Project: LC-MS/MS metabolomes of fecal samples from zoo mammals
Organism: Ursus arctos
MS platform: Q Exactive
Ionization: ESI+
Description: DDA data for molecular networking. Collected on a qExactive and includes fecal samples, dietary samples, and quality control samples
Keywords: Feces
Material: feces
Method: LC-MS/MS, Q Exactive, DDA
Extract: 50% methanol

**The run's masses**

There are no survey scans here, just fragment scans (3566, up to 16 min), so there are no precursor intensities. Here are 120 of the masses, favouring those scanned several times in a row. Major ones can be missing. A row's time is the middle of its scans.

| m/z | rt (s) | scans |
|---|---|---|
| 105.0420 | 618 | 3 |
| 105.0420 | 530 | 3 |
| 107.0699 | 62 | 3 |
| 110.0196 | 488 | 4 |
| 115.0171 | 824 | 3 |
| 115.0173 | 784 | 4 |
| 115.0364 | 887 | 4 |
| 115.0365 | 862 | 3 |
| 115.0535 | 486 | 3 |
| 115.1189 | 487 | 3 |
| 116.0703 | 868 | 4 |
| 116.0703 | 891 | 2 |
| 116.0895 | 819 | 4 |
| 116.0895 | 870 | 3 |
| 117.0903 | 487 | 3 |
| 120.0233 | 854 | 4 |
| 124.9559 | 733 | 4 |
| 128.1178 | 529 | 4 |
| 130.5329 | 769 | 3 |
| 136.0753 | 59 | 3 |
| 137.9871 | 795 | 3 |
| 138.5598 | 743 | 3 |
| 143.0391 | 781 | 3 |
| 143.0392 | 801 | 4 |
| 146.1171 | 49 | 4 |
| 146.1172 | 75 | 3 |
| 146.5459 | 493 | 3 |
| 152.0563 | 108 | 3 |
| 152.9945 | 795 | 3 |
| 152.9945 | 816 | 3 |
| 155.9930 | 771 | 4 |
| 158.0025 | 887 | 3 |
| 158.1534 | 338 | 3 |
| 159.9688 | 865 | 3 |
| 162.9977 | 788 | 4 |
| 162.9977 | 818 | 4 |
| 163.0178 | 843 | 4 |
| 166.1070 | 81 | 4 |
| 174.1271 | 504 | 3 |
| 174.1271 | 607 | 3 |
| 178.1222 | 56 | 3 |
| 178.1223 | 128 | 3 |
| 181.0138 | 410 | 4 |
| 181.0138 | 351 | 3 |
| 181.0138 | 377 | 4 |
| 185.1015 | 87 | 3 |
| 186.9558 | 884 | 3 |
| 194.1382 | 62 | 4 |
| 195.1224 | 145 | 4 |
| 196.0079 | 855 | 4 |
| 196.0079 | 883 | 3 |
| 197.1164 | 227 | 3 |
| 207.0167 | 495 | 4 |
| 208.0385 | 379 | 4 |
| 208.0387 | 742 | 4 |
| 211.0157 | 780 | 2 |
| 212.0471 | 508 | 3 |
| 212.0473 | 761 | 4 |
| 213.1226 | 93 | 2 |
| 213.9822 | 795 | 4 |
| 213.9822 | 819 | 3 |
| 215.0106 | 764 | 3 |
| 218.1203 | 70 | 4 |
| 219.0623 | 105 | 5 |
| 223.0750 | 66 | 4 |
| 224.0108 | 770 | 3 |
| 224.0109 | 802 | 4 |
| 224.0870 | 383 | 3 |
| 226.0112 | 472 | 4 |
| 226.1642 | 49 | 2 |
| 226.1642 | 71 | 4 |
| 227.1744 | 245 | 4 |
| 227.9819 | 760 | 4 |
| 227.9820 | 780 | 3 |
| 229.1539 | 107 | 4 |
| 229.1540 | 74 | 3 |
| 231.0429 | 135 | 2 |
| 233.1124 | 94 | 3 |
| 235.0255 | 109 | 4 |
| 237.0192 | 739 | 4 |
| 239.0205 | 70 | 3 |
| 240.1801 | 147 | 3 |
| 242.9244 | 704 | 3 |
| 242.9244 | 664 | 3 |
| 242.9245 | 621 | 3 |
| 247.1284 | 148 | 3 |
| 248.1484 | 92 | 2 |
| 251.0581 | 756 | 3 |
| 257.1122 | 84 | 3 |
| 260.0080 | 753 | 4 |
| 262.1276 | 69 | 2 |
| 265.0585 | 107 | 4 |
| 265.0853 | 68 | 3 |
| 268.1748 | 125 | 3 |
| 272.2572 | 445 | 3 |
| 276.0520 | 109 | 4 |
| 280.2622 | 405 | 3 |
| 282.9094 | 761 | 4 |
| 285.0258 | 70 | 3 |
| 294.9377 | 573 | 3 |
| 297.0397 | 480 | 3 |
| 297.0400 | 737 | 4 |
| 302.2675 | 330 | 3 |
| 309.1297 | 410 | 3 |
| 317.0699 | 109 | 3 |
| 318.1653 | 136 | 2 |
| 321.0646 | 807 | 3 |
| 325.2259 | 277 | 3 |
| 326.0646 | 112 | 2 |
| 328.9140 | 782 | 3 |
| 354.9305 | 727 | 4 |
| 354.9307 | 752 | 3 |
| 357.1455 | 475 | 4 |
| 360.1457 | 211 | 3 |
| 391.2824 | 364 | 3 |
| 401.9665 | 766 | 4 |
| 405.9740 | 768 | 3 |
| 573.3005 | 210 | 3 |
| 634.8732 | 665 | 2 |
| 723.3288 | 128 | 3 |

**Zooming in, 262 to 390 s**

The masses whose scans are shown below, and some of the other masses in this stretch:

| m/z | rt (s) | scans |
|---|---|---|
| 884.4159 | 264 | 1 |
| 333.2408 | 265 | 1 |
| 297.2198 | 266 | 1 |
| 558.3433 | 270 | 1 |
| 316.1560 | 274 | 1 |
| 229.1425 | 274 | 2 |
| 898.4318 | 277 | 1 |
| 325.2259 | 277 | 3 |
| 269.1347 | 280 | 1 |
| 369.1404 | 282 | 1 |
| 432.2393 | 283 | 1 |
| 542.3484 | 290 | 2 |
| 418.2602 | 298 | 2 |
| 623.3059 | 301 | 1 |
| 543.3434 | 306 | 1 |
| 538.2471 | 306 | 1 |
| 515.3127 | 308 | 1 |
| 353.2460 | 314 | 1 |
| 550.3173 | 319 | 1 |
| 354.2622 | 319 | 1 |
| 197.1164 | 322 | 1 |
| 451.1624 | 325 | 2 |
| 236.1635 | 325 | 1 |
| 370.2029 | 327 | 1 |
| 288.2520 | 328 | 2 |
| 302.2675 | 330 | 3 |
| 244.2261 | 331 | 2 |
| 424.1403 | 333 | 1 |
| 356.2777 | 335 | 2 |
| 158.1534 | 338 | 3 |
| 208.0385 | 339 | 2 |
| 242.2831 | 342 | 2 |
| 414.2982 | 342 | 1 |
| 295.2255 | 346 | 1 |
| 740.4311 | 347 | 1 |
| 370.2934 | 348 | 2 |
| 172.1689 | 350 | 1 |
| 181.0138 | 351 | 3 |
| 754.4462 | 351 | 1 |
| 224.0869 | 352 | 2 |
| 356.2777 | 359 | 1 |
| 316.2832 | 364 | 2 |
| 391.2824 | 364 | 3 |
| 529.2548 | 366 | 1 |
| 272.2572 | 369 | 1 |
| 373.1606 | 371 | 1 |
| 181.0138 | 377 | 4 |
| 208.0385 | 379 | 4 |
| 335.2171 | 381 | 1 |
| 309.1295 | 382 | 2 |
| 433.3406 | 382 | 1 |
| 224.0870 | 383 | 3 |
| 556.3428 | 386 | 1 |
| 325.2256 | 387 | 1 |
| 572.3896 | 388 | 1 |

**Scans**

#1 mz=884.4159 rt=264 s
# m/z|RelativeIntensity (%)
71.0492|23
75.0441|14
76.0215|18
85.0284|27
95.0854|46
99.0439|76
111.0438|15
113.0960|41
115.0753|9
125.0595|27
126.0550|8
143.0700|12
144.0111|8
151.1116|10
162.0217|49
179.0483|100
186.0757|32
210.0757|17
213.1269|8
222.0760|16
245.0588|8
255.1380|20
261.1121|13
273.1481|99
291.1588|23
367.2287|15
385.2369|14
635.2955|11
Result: Low-mass fragments fit 151.1116 C10H15O+, 143.0700 C7H11O3+, 126.0550 C6H8NO2+, 125.0595 C7H9O2+, 115.0753 C6H11O2+, 113.0960 C7H13O+, 111.0438 C6H7O2+, 99.0439 C5H7O2+, 95.0854 C7H11+, 85.0284 C4H5O2+, 75.0441 C3H7O2+, 71.0492 C4H7O+.

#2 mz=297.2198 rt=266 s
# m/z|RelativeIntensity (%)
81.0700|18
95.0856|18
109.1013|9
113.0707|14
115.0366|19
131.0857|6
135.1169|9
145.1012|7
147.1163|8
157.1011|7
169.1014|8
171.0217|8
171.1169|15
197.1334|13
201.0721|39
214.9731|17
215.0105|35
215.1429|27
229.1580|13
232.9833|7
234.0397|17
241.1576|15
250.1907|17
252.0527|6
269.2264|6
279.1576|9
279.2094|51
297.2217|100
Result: Ion formula probably C21H29O+.

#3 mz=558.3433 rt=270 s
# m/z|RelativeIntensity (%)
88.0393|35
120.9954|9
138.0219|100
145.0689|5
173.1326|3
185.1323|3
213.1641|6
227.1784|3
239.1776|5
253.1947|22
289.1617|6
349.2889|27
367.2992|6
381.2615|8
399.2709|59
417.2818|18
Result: Formula candidates: C29H52NO7S+ 0.85. If right, neutral C29H51NO7S, [M+H]+. Assuming C29H52NO7S+: assigned product ions: 417.2818 C26H41O2S+, 399.2709 C26H39OS+, 381.2615 C26H37S+, 367.2992 C26H39O+, 349.2889 C26H37+, 289.1617 C18H25OS+, 253.1947 C19H25+, 213.1641 C16H21+, 145.0689 C7H13OS+, 138.0219 C3H8NO3S+, 120.9954 C3H5O3S+, 88.0393 C3H6NO2+.

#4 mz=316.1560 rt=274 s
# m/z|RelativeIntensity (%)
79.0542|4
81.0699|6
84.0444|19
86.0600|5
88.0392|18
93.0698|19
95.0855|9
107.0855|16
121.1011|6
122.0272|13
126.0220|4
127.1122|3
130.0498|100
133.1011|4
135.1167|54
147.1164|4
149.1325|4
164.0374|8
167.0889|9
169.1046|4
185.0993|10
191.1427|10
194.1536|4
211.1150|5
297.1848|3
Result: The ion is C15H26NO4S+. This scan alone may not settle the call.
Peaks:
- 81.0699: C6H9+
- 84.0444: C4H6NO+
- 86.0600: C4H8NO+
- 88.0392: C3H6NO2+
- 93.0698: C7H9+
- 95.0855: C7H11+
- 107.0855: C8H11+
- 121.1011: C9H13+ (loss of C6H13NO4S)
- 122.0272: C3H8NO2S+ (loss of C12H18O2)
- 126.0220: C2H8NO3S+ (loss of C13H18O)
- 130.0498: C5H8NO3+ (loss of C10H18OS)
- 133.1011: C10H13+ (loss of C5H13NO4S)
- 135.1167: C10H15+ (loss of C5H11NO4S)
- 149.1325: C11H17+ (loss of C4H9NO4S)
- 164.0374: C5H10NO3S+ (loss of C10H16O)
- 167.0889: C10H15S+ (loss of C5H11NO4)
- 169.1046: C10H17S+ (loss of C5H9NO4)
- 185.0993: C10H17OS+ (loss of C5H9NO3)
- 191.1427: C13H19O+ (loss of C2H7NO3S)
- 194.1536: C12H20NO+ (loss of C3H6O3S)
- 211.1150: C12H19OS+ (loss of C3H7NO3)

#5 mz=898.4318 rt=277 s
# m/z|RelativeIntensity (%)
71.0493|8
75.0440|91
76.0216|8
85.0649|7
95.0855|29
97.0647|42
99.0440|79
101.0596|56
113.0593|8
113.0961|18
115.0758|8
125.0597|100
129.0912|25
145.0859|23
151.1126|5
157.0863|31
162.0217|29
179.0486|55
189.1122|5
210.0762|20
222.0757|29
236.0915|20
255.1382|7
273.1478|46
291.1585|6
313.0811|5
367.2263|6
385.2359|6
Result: Low-mass fragments fit 157.0863 C8H13O3+, 145.0859 C7H13O3+, 129.0912 C7H13O2+, 125.0597 C7H9O2+, 115.0758 C6H11O2+, 113.0961 C7H13O+, 113.0593 C6H9O2+, 101.0596 C5H9O2+, 99.0440 C5H7O2+, 97.0647 C6H9O+, 95.0855 C7H11+, 85.0649 C5H9O+, 75.0440 C3H7O2+, 71.0493 C4H7O+.

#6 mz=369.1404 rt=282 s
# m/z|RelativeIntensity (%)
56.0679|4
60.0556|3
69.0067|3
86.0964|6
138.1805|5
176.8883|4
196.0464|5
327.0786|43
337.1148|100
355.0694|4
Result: C18H22N2NaO5+; most likely C18H22N2O5 as [M+Na]+. No structure assigned. This ion alone may not settle the call.
Peaks:
- 86.0964: C5H12N+
- 337.1148: C17H18N2NaO4+ (loss of CH4O)

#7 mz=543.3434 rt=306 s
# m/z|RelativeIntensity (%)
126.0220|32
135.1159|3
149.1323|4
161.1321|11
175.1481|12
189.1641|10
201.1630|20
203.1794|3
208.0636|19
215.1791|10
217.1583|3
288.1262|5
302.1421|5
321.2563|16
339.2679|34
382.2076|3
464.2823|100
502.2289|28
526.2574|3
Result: Ion formula probably C28H51N2O6S+.
Peaks:
- 126.0220: C2H8NO3S+
- 161.1321: C12H17+
- 175.1481: C13H19+
- 189.1641: C14H21+
- 201.1630: C15H21+
- 208.0636: C7H14NO4S+
- 215.1791: C16H23+
- 288.1262: C13H22NO4S+
- 302.1421: C14H24NO4S+
- 321.2563: C16H37N2O2S+
- 464.2823: C26H42NO4S+
Structure candidates for C28H50N2O6S [M+H]+, most likely first:
- CC(CCC(=O)NCCS(=O)(=O)O)C1CCC2C3C(O)CC4CC(NCCO)CCC4(C)C3CCC12C (in silico) (0.08)
- CC(CCC(=O)NCCS(=O)(=O)O)C1CCC2C3C(OCCN)CC4CC(O)CCC4(C)C3CCC12C (in silico) (0.07)
- something else (0.85)

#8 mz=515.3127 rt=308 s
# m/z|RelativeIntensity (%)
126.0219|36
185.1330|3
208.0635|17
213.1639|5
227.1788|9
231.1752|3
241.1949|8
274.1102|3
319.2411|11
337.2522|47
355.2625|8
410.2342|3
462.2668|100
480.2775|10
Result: Ion formula probably C26H47N2O6S+. Likely class: Steroids and steroid derivatives.
Peaks:
- 126.0219: C2H8NO3S+
- 208.0635: C7H14NO4S+
- 213.1639: C16H21+
- 227.1788: C17H23+
- 241.1949: C18H25+
- 355.2625: C24H35O2+
- 462.2668: C26H40NO4S+ (loss of 2 H2O + NH3)
- 480.2775: C26H42NO5S+ (loss of H2O + NH3)

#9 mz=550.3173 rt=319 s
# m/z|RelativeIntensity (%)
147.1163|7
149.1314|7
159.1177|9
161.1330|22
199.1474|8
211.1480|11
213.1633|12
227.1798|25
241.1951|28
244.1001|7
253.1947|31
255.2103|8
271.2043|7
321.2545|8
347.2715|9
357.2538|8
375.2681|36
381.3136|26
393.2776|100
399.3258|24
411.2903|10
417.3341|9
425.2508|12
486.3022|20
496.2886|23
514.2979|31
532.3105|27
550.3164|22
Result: Ion formula probably C30H48NO6S+.
Peaks:
- 147.1163: C11H15+
- 149.1314: C11H17+
- 159.1177: C12H15+
- 161.1330: C12H17+
- 199.1474: C15H19+
- 211.1480: C16H19+
- 213.1633: C16H21+
- 227.1798: C17H23+
- 241.1951: C18H25+
- 244.1001: C11H18NO3S+
- 253.1947: C19H25+
- 255.2103: C19H27+
- 375.2681: C27H35O+
- 381.3136: C27H41O+ (loss of C3H7NO5S)
- 393.2776: C27H37O2+
- 399.3258: C27H43O2+ (loss of C3H5NO4S)
- 411.2903: C27H39O3+ (loss of C3H9NO3S)
- 425.2508: C27H37O2S+
- 486.3022: C29H44NO3S+ (loss of CH2O2 + H2O)
- 496.2886: C30H42NO3S+ (loss of 3 H2O)
- 514.2979: C30H44NO4S+ (loss of 2 H2O)
- 532.3105: C30H46NO5S+ (loss of H2O)
- 550.3164: precursor

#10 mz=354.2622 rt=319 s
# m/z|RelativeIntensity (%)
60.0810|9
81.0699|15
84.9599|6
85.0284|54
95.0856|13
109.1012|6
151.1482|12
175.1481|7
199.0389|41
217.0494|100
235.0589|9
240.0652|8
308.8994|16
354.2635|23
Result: The ion is C20H36NO4+. This scan alone may not settle the call. Much of the strong signal is not assigned to this ion.

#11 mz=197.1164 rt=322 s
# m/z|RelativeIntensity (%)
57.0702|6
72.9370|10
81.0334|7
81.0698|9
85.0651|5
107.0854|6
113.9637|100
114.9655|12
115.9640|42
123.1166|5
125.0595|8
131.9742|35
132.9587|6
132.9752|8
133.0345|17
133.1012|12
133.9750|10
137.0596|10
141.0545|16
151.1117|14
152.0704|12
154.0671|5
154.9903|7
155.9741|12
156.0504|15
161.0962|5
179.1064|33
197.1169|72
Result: The ion is C11H17O3+. Much of the strong signal is not assigned to this ion.

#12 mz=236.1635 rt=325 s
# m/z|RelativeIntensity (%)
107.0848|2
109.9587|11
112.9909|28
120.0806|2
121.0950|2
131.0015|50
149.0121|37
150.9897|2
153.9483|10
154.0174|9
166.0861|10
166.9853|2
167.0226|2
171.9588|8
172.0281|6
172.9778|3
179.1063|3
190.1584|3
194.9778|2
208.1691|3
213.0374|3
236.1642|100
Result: C14H22NO2+; most likely C14H21NO2 as [M+H]+. No structure assigned.

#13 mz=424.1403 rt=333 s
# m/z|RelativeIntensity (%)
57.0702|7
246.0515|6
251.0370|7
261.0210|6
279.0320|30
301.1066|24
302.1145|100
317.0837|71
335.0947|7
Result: Formula candidates: C20H26NO7S+ 0.58; C22H23N3O4P+ 0.09. Assuming C20H26NO7S+: fragment formulas: 335.0947 C17H19O5S+, 317.0837 C17H17O4S+, 301.1066 C17H17O5+, 279.0320 C13H11O5S+, 261.0210 C13H9O4S+, 251.0370 C12H11O4S+, 57.0702 C4H9+.

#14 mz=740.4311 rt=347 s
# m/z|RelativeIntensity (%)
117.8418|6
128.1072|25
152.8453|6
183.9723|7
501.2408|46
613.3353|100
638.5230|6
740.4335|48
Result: Tentatively spinosyn B, CCC1CCCC(OC2CCC(NC)C(C)O2)C(C)C(=O)C2=CC3C(C=CC4CC(OC5OC(C)C(OC)C(OC)C5OC)CC43)C2CC(=O)O1 or a related isomer (C40H63NO10, [M+Na]+). Likely class: Organooxygen compounds.
Peaks:
- 128.1072: C7H14NO+
- 740.4335: precursor

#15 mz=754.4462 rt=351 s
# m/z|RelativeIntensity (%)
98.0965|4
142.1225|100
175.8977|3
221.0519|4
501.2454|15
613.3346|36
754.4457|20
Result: Tentatively Spinosyn L, CCC1CCCC(OC2CCC(N(C)C)C(C)O2)C(C)C(=O)C2=CC3C(C=C(C)C4CC(OC5OC(C)C(OC)C(O)C5OC)CC43)C2CC(=O)O1 or a related isomer (C41H65NO10, [M+Na]+). Likely class: Organooxygen compounds.
Peaks:
- 142.1225: C8H16NO+
- 501.2454: C26H38NaO8+
- 754.4457: precursor

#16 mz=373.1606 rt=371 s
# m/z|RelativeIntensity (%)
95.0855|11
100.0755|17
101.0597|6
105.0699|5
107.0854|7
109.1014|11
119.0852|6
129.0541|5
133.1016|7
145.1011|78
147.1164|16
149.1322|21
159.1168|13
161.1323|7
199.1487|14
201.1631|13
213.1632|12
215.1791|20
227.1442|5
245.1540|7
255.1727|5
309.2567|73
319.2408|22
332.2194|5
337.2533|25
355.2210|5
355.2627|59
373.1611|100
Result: Ion formula probably C19H26NaO6+. This scan alone may not settle the call.
Peaks:
- 95.0855: C7H11+
- 101.0597: C5H9O2+
- 105.0699: C8H9+
- 107.0854: C8H11+
- 109.1014: C8H13+
- 119.0852: C9H11+
- 129.0541: C6H9O3+
- 133.1016: C10H13+
- 145.1011: C11H13+
- 147.1164: C11H15+
- 149.1322: C11H17+
- 159.1168: C12H15+
- 161.1323: C12H17+
- 199.1487: C15H19+ (loss of C4H7NaO6)
- 201.1631: C15H21+ (loss of C4H5NaO6)
- 213.1632: C16H21+ (loss of C3H5NaO6)
- 215.1791: C16H23+ (loss of C3H3NaO6)
- 245.1540: C16H21O2+ (loss of C3H5NaO4)
- 255.1727: C16H24NaO+ (loss of C3H2O5)
- 373.1611: precursor

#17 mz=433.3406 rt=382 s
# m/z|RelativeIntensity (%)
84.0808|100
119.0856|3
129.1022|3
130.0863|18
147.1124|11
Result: Probably FA 20:4 amide of lysine, C26H44N2O3, as [M+H]+.
Peaks:
- 84.0808: C5H10N+
- 130.0863: C6H12NO2+
- 147.1124: C6H15N2O2+

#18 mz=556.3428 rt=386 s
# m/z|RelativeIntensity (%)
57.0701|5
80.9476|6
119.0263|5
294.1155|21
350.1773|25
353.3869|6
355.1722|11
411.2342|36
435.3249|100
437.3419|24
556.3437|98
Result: Low-mass fragments fit 57.0701 C4H9+. Formula candidates: C33H50NO4S+ 0.22.

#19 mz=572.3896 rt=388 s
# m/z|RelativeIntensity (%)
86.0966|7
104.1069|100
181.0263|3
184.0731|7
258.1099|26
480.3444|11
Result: Low-mass fragments fit 104.1069 C5H14NO+, 86.0966 C5H12N+. Formula candidates: C27H59NO9P+ 0.40; C32H55NNaO6+ 0.09.

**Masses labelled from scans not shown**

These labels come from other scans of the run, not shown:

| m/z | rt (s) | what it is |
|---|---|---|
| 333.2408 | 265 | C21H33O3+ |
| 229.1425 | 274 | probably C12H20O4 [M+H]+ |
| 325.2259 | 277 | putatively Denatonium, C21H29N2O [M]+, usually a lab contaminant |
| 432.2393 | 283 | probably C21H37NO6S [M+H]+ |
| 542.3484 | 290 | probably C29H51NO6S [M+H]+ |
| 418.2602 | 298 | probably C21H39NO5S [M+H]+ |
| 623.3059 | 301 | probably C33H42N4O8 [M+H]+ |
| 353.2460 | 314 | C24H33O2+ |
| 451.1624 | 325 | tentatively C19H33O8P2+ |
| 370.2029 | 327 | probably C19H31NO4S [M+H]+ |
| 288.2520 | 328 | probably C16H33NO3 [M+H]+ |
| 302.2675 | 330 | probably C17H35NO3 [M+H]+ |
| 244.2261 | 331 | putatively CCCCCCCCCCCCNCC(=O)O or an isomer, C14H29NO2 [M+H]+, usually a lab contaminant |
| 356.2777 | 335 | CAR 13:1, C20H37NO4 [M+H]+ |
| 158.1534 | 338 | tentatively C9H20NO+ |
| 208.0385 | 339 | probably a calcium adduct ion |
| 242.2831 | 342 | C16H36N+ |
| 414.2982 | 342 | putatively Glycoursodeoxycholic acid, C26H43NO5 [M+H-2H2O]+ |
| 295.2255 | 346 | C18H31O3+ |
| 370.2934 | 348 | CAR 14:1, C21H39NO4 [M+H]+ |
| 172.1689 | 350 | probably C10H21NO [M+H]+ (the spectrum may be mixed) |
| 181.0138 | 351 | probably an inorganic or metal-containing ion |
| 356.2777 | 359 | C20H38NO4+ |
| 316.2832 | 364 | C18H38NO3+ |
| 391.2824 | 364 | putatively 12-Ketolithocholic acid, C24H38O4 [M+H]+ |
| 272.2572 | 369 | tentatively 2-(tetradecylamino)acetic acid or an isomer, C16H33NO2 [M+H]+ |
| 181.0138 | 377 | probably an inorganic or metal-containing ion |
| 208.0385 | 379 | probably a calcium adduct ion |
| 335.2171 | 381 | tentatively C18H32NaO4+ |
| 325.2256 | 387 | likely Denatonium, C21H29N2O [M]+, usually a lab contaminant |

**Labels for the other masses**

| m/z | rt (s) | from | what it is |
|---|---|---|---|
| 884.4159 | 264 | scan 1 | not assigned |
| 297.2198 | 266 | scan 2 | tentatively C21H29O+ |
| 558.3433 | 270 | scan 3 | not assigned |
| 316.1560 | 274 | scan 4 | probably C15H26NO4S+ |
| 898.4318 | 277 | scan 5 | not assigned |
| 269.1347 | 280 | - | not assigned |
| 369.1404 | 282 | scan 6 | probably C18H22N2O5 [M+Na]+ |
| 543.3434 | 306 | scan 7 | tentatively C28H51N2O6S+ |
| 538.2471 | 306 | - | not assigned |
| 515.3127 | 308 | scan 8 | tentatively C26H47N2O6S+ |
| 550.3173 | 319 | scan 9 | tentatively C30H48NO6S+ |
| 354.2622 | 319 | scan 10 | probably C20H36NO4+ (the spectrum may be mixed) |
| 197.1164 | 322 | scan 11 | probably C11H17O3+ (the spectrum may be mixed) |
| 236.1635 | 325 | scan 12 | probably C14H21NO2 [M+H]+ |
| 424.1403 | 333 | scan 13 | not assigned |
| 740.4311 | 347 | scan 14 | tentatively spinosyn B or an isomer, C40H63NO10 [M+Na]+ |
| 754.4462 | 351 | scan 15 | tentatively Spinosyn L or an isomer, C41H65NO10 [M+Na]+ |
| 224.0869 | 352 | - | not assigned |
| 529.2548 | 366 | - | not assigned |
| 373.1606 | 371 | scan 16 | tentatively C19H26NaO6+ |
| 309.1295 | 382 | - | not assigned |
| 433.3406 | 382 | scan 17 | likely FA 20:4 amide of lysine, C26H44N2O3 [M+H]+ |
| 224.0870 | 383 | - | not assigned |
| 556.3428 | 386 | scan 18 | not assigned |
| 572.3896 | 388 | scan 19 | not assigned |